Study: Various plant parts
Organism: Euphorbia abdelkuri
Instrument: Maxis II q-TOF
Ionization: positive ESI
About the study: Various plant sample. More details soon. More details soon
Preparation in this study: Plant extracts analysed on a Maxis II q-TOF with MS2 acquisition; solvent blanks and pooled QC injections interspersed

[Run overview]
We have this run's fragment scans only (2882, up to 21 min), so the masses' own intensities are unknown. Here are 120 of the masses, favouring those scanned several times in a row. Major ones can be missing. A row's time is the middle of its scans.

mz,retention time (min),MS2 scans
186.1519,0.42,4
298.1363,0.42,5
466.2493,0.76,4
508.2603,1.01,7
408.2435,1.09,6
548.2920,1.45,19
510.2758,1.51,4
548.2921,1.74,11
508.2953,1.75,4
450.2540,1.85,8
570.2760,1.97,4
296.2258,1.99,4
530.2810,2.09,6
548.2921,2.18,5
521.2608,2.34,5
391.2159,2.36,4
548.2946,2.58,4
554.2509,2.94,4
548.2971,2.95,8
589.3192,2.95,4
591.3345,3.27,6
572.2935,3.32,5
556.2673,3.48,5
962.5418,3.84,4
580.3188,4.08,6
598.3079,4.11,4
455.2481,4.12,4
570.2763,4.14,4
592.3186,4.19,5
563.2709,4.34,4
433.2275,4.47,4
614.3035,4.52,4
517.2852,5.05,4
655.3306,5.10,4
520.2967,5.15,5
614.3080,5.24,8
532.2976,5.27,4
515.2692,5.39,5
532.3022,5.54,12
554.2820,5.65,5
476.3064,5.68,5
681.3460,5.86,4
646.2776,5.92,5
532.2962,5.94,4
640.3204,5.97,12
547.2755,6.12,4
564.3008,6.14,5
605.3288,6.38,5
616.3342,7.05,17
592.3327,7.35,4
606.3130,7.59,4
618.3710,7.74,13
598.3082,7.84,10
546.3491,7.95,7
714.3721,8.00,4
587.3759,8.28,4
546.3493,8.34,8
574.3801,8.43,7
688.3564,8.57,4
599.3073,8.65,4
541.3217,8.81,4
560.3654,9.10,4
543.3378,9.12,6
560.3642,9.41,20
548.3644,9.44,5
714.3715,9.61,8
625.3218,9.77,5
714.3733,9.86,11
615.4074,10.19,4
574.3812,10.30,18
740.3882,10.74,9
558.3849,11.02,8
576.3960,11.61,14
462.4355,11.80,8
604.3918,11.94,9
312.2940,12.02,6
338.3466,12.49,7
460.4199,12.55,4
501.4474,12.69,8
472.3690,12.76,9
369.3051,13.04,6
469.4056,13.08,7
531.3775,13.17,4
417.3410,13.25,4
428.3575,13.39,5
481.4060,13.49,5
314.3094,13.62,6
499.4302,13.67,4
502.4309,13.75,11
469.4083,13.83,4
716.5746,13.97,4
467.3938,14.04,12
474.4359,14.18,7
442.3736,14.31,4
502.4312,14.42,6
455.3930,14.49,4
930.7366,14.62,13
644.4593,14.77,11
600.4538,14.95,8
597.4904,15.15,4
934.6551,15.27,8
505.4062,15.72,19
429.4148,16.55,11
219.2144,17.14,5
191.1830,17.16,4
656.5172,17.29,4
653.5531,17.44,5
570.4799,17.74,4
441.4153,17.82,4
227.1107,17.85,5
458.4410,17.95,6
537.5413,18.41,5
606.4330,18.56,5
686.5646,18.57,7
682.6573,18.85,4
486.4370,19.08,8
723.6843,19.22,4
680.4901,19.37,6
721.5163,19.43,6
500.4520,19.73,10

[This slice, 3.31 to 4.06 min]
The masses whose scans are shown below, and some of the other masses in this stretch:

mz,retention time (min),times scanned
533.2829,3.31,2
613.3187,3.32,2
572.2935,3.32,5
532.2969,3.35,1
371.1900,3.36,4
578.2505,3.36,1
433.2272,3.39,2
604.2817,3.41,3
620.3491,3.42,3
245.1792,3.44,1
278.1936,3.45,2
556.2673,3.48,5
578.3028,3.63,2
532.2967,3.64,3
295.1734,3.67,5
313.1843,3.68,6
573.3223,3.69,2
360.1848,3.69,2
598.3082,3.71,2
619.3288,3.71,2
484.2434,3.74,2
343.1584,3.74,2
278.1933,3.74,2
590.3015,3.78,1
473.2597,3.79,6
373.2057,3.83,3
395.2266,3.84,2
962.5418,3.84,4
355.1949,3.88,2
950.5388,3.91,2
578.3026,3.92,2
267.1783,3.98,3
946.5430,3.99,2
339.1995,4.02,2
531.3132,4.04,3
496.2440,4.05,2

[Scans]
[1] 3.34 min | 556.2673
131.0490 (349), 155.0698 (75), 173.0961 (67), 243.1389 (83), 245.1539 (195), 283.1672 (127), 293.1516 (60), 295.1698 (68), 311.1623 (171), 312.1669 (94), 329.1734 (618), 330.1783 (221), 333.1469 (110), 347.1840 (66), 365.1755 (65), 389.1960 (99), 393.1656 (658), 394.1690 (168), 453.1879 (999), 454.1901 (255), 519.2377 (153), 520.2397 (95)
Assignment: Tentative formulas, best first: C27H43NO9P+ 0.09.

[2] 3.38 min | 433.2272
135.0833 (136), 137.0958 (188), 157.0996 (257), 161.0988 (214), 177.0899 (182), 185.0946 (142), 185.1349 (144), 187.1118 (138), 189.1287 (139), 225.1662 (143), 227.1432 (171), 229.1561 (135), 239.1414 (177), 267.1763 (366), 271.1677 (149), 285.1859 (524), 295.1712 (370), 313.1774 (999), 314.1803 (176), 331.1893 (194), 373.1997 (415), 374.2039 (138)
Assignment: Ion formula probably C24H33O7+. This scan alone may not settle the call. (p = 0.50).
Fragment ions:
137.0958 C9H13O+
157.0996 C12H13+
177.0899 C11H13O2+
185.0946 C13H13O+
187.1118 C13H15O+
189.1287 C13H17O+
227.1432 C16H19O+
229.1561 C16H21O+
239.1414 C17H19O+
267.1763 C19H23O+
271.1677 C18H23O2+
285.1859 C19H25O2+
331.1893 C20H27O4+
373.1997 C22H29O5+ loss of C2H4O2

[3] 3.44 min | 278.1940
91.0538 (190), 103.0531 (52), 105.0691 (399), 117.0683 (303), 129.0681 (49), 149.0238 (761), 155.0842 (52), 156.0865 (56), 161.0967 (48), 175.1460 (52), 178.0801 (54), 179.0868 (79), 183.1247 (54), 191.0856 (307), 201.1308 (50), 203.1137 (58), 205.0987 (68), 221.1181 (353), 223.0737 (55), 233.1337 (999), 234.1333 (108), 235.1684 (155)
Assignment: Tentative formulas, best first: C17H28NS+ 0.28. Neutral losses: C2H7N to 233.1337.

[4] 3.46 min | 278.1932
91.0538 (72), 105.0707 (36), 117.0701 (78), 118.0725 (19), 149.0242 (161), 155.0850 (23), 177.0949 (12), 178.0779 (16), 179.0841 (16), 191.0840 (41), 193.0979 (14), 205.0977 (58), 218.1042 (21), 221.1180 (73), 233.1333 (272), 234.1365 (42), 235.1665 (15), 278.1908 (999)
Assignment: Ion formula probably C20H24N+. This scan alone may not settle the call. (p = 0.81).
Fragment ions:
91.0538 C7H7+
105.0707 C8H9+
117.0701 C9H9+
155.0850 C12H11+
179.0841 C14H11+ loss of C6H13N
191.0840 C15H11+ loss of C5H13N
233.1333 C18H17+ loss of C2H7N
278.1908 C20H24N+ (precursor)

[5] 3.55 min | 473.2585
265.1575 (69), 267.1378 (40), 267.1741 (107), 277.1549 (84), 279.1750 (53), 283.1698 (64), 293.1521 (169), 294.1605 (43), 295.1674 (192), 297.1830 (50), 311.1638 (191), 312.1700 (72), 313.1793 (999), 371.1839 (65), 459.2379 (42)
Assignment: Tentative formulas, best first: C27H37O7+ 0.12.

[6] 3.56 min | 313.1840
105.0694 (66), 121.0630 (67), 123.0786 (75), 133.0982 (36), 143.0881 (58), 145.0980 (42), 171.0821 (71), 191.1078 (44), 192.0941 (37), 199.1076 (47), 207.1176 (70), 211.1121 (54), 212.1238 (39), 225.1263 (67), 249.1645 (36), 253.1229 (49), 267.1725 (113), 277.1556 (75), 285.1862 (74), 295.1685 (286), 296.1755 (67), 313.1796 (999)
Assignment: Ion formula probably C20H25O3+. (p = 0.74).
Fragment ions:
105.0694 C8H9+
121.0630 C8H9O+
123.0786 C8H11O+
171.0821 C12H11O+
191.1078 C12H15O2+
207.1176 C16H15+
211.1121 C15H15O+
225.1263 C16H17O+ loss of C4H8O2
249.1645 C19H21+ loss of CH2O2 + H2O
253.1229 C17H17O2+ loss of C3H8O
267.1725 C19H23O+ loss of CH2O2
277.1556 C20H21O+ loss of 2 H2O
285.1862 C19H25O2+ loss of CO

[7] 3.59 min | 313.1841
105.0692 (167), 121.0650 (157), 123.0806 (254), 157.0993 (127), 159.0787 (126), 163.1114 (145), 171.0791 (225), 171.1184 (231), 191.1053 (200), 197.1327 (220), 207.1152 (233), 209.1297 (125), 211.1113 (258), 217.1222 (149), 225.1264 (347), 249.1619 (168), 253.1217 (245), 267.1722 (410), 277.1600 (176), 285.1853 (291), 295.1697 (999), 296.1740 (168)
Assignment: Ion formula probably C20H25O3+. (p = 0.74).
Fragment ions:
105.0692 C8H9+
121.0650 C8H9O+
123.0806 C8H11O+
157.0993 C12H13+
159.0787 C11H11O+
163.1114 C11H15O+
171.0791 C12H11O+
171.1184 C13H15+
191.1053 C12H15O2+
197.1327 C15H17+
207.1152 C16H15+
209.1297 C16H17+
211.1113 C15H15O+
217.1222 C14H17O2+ loss of C6H8O
225.1264 C16H17O+ loss of C4H8O2
249.1619 C19H21+ loss of CH2O2 + H2O
253.1217 C17H17O2+ loss of C3H8O
267.1722 C19H23O+ loss of CH2O2
277.1600 C20H21O+ loss of 2 H2O
285.1853 C19H25O2+ loss of CO

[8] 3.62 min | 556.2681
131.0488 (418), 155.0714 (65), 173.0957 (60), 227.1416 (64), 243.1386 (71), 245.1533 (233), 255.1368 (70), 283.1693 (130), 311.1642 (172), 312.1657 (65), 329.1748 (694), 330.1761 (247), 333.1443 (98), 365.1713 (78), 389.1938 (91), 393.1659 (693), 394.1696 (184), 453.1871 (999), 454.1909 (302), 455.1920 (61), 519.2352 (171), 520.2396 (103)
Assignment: Tentative formulas, best first: C27H43NO9P+ 0.09.

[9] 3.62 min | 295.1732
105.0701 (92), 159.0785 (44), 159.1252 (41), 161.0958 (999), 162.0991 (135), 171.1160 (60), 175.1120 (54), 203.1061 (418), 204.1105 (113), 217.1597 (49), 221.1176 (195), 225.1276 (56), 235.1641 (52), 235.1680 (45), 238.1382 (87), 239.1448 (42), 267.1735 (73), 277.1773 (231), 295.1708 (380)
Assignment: Ion formula probably C13H27O7+. May be an in-source fragment.

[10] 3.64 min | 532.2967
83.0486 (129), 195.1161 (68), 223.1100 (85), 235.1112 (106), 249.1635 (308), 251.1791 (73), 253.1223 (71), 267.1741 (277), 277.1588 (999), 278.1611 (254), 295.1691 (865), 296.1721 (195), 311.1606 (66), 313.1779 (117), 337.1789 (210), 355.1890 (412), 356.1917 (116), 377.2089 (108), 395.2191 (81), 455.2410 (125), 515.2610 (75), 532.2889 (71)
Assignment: Likely formula C29H38O8 ([M+NH4]+, ion C29H42NO8+). This scan alone may not settle the call. (p = 0.73).
Fragment ions:
83.0486 C5H7O+
195.1161 C15H15+
223.1100 C16H15O+
235.1112 C17H15O+
249.1635 C19H21+
251.1791 C19H23+
253.1223 C17H17O2+
267.1741 C19H23O+
277.1588 C20H21O+
311.1606 C20H23O3+
337.1789 C22H25O3+
355.1890 C22H27O4+
395.2191 C25H31O4+
455.2410 C27H35O6+ loss of C2H7NO2
515.2610 C29H39O8+ loss of NH3
532.2889 C29H42NO8+ (precursor)

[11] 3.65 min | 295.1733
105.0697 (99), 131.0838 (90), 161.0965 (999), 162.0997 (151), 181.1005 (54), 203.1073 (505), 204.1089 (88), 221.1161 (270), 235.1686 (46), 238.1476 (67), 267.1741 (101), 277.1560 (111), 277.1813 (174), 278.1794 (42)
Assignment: Ion formula probably C13H27O7+. May be an in-source fragment.

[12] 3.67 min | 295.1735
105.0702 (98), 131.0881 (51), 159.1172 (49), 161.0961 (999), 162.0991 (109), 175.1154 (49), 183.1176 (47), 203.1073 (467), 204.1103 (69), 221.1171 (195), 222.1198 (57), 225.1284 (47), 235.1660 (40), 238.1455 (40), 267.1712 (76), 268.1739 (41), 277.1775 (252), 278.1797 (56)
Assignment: Tentative formulas, best first: C17H27O2S+ 0.13.

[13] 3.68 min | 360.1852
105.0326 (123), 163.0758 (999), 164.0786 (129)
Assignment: Tentatively Di(propylene glycol) dibenzoate, CC(COCC(C)OC(=O)c1ccccc1)OC(=O)c1ccccc1 (C20H22O5, [M+NH4]+). (p = 0.63). Class: Benzene and substituted derivatives.
Fragment ions:
105.0326 C7H5O+
163.0758 C10H11O2+
Structure candidates for C20H22O5 [M+NH4]+, most likely first:
Di(propylene glycol) dibenzoate, CC(COCC(C)OC(=O)c1ccccc1)OC(=O)c1ccccc1 (63%)
2-(2-benzoyloxypropoxy)propyl benzoate, CC(COC(=O)c1ccccc1)OCC(C)OC(=O)c1ccccc1 (14%)
2-(1-benzoyloxypropan-2-yloxy)propyl benzoate, CC(COC(=O)c1ccccc1)OC(C)COC(=O)c1ccccc1 (6%)
3-(3-benzoyloxypropoxy)propyl benzoate, O=C(OCCCOCCCOC(=O)c1ccccc1)c1ccccc1 (4%)
not listed (13%)

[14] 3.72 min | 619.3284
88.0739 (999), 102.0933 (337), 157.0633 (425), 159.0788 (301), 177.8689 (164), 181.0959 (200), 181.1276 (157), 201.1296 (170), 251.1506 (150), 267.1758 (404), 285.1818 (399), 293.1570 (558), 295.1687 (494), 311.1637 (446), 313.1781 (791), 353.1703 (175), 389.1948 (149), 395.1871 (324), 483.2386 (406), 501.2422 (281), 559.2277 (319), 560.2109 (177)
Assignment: By mass alone: 88.0739 C4H10NO+.

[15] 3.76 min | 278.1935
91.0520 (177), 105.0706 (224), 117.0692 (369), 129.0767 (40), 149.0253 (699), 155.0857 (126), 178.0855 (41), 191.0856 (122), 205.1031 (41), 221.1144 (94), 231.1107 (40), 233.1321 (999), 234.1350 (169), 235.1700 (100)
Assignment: Ion formula probably C20H24N+. This scan alone may not settle the call. (p = 0.74).
Fragment ions:
105.0706 C8H9+
117.0692 C9H9+
155.0857 C12H11+
191.0856 C15H11+ loss of C5H13N
205.1031 C16H13+ loss of C4H11N
233.1321 C18H17+ loss of C2H7N

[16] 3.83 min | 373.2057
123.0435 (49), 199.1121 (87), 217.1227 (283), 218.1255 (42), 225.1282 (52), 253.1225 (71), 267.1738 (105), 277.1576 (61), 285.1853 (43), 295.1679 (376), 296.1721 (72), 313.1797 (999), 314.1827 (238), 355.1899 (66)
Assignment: Likely formula C22H28O5 ([M+H]+, ion C22H29O5+). (p = 0.72).
Fragment ions:
123.0435 C7H7O2+
199.1121 C14H15O+
217.1227 C14H17O2+
225.1282 C16H17O+
253.1225 C17H17O2+
267.1738 C19H23O+
277.1576 C20H21O+
285.1853 C19H25O2+ loss of C3H4O3
355.1899 C22H27O4+ loss of H2O

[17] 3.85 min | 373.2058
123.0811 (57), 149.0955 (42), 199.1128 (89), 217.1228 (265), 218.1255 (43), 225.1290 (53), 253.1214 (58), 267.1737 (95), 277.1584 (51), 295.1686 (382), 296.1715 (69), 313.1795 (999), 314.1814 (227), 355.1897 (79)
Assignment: Likely formula C22H28O5 ([M+H]+, ion C22H29O5+). (p = 0.72).
Fragment ions:
123.0811 C8H11O+
149.0955 C10H13O+
199.1128 C14H15O+
217.1228 C14H17O2+
225.1290 C16H17O+
253.1214 C17H17O2+
267.1737 C19H23O+
277.1584 C20H21O+
355.1897 C22H27O4+ loss of H2O

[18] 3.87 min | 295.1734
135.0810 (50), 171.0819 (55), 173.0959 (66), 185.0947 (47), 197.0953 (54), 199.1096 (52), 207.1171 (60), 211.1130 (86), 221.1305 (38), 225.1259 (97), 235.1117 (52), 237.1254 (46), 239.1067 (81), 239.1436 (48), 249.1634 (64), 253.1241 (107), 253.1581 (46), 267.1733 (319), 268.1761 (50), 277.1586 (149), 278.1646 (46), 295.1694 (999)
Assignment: Ion formula probably C20H23O2+. (p = 0.80).
Fragment ions:
135.0810 C9H11O+
171.0819 C12H11O+
173.0959 C12H13O+
185.0947 C13H13O+
197.0953 C14H13O+ loss of C6H10O
199.1096 C14H15O+ loss of C6H8O
207.1171 C16H15+ loss of C4H8O2
211.1130 C15H15O+ loss of C5H8O
221.1305 C17H17+ loss of C3H6O2
225.1259 C16H17O+ loss of C4H6O
235.1117 C17H15O+ loss of C3H8O
237.1254 C17H17O+ loss of C3H6O
239.1067 C16H15O2+ loss of C4H8
239.1436 C17H19O+ loss of C3H4O
249.1634 C19H21+ loss of CH2O2
253.1241 C17H17O2+ loss of C3H6
253.1581 C18H21O+ loss of C2H2O
267.1733 C19H23O+ loss of CO
277.1586 C20H21O+ loss of H2O

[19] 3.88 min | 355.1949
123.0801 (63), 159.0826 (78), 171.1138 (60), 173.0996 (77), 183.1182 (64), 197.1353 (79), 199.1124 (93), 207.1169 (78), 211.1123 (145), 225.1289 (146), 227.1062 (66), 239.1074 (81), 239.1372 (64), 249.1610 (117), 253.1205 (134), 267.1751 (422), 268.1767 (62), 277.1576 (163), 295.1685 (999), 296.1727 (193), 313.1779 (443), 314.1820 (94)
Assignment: Ion formula probably C22H27O4+. (p = 0.79).
Fragment ions:
123.0801 C8H11O+
183.1182 C14H15+
199.1124 C14H15O+
207.1169 C16H15+
211.1123 C15H15O+
225.1289 C16H17O+
227.1062 C15H15O2+
239.1074 C16H15O2+
249.1610 C19H21+
253.1205 C17H17O2+
267.1751 C19H23O+ loss of C3H4O3
277.1576 C20H21O+ loss of C2H6O3

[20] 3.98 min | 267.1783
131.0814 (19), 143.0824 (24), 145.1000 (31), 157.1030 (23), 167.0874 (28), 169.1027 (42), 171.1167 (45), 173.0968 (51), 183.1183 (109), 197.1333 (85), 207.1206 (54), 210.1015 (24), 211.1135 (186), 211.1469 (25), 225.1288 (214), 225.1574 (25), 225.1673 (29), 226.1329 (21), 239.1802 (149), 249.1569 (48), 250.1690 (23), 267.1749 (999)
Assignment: Tentative formulas, best first: C16H27OS+ 0.37. Neutral losses: C2H2O to 225.1673, C3H6 to 225.1288, C4H8 to 211.1135.

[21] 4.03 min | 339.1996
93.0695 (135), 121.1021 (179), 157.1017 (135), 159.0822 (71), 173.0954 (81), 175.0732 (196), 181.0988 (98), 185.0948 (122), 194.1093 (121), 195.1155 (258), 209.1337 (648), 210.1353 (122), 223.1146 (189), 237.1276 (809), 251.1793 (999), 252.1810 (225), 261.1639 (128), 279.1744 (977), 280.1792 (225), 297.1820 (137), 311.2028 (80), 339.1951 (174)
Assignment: Reads as calcium adduct ion (CaC15H36O3Cl+). (p = 0.52)

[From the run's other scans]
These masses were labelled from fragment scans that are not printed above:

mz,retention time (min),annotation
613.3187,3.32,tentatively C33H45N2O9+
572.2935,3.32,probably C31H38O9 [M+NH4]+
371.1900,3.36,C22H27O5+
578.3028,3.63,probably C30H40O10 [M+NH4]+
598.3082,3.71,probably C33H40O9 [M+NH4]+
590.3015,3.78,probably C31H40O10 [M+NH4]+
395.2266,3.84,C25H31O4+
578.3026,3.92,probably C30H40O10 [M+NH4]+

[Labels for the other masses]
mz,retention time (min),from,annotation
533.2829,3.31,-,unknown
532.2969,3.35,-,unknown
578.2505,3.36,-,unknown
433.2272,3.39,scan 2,tentatively C24H33O7+
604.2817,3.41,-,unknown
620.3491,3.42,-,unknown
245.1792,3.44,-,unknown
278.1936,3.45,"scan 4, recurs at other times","tentatively C20H24N+ (perhaps background, or a peak's tail)"
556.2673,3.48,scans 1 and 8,unknown
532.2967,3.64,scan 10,probably C29H38O8 [M+NH4]+
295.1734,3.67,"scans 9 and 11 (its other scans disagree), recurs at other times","tentatively C13H27O7+ (perhaps background, or a peak's tail)"
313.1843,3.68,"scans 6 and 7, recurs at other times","tentatively C20H25O3+ (perhaps background, or a peak's tail)"
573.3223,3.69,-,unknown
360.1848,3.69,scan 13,"tentatively Di(propylene glycol) dibenzoate, C20H22O5 [M+NH4]+, usually a lab contaminant"
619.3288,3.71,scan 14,unknown
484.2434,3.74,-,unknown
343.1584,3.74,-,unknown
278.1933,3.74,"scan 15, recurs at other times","tentatively C20H24N+ (perhaps background, or a peak's tail)"
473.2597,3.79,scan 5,unknown
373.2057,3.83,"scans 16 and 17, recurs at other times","probably C22H28O5 [M+H]+ (perhaps background, or a peak's tail)"
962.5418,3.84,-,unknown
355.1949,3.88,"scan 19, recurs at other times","tentatively C22H27O4+ (perhaps background, or a peak's tail)"
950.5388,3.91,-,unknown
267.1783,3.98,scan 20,unknown
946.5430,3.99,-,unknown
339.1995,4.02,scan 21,probably a calcium adduct ion
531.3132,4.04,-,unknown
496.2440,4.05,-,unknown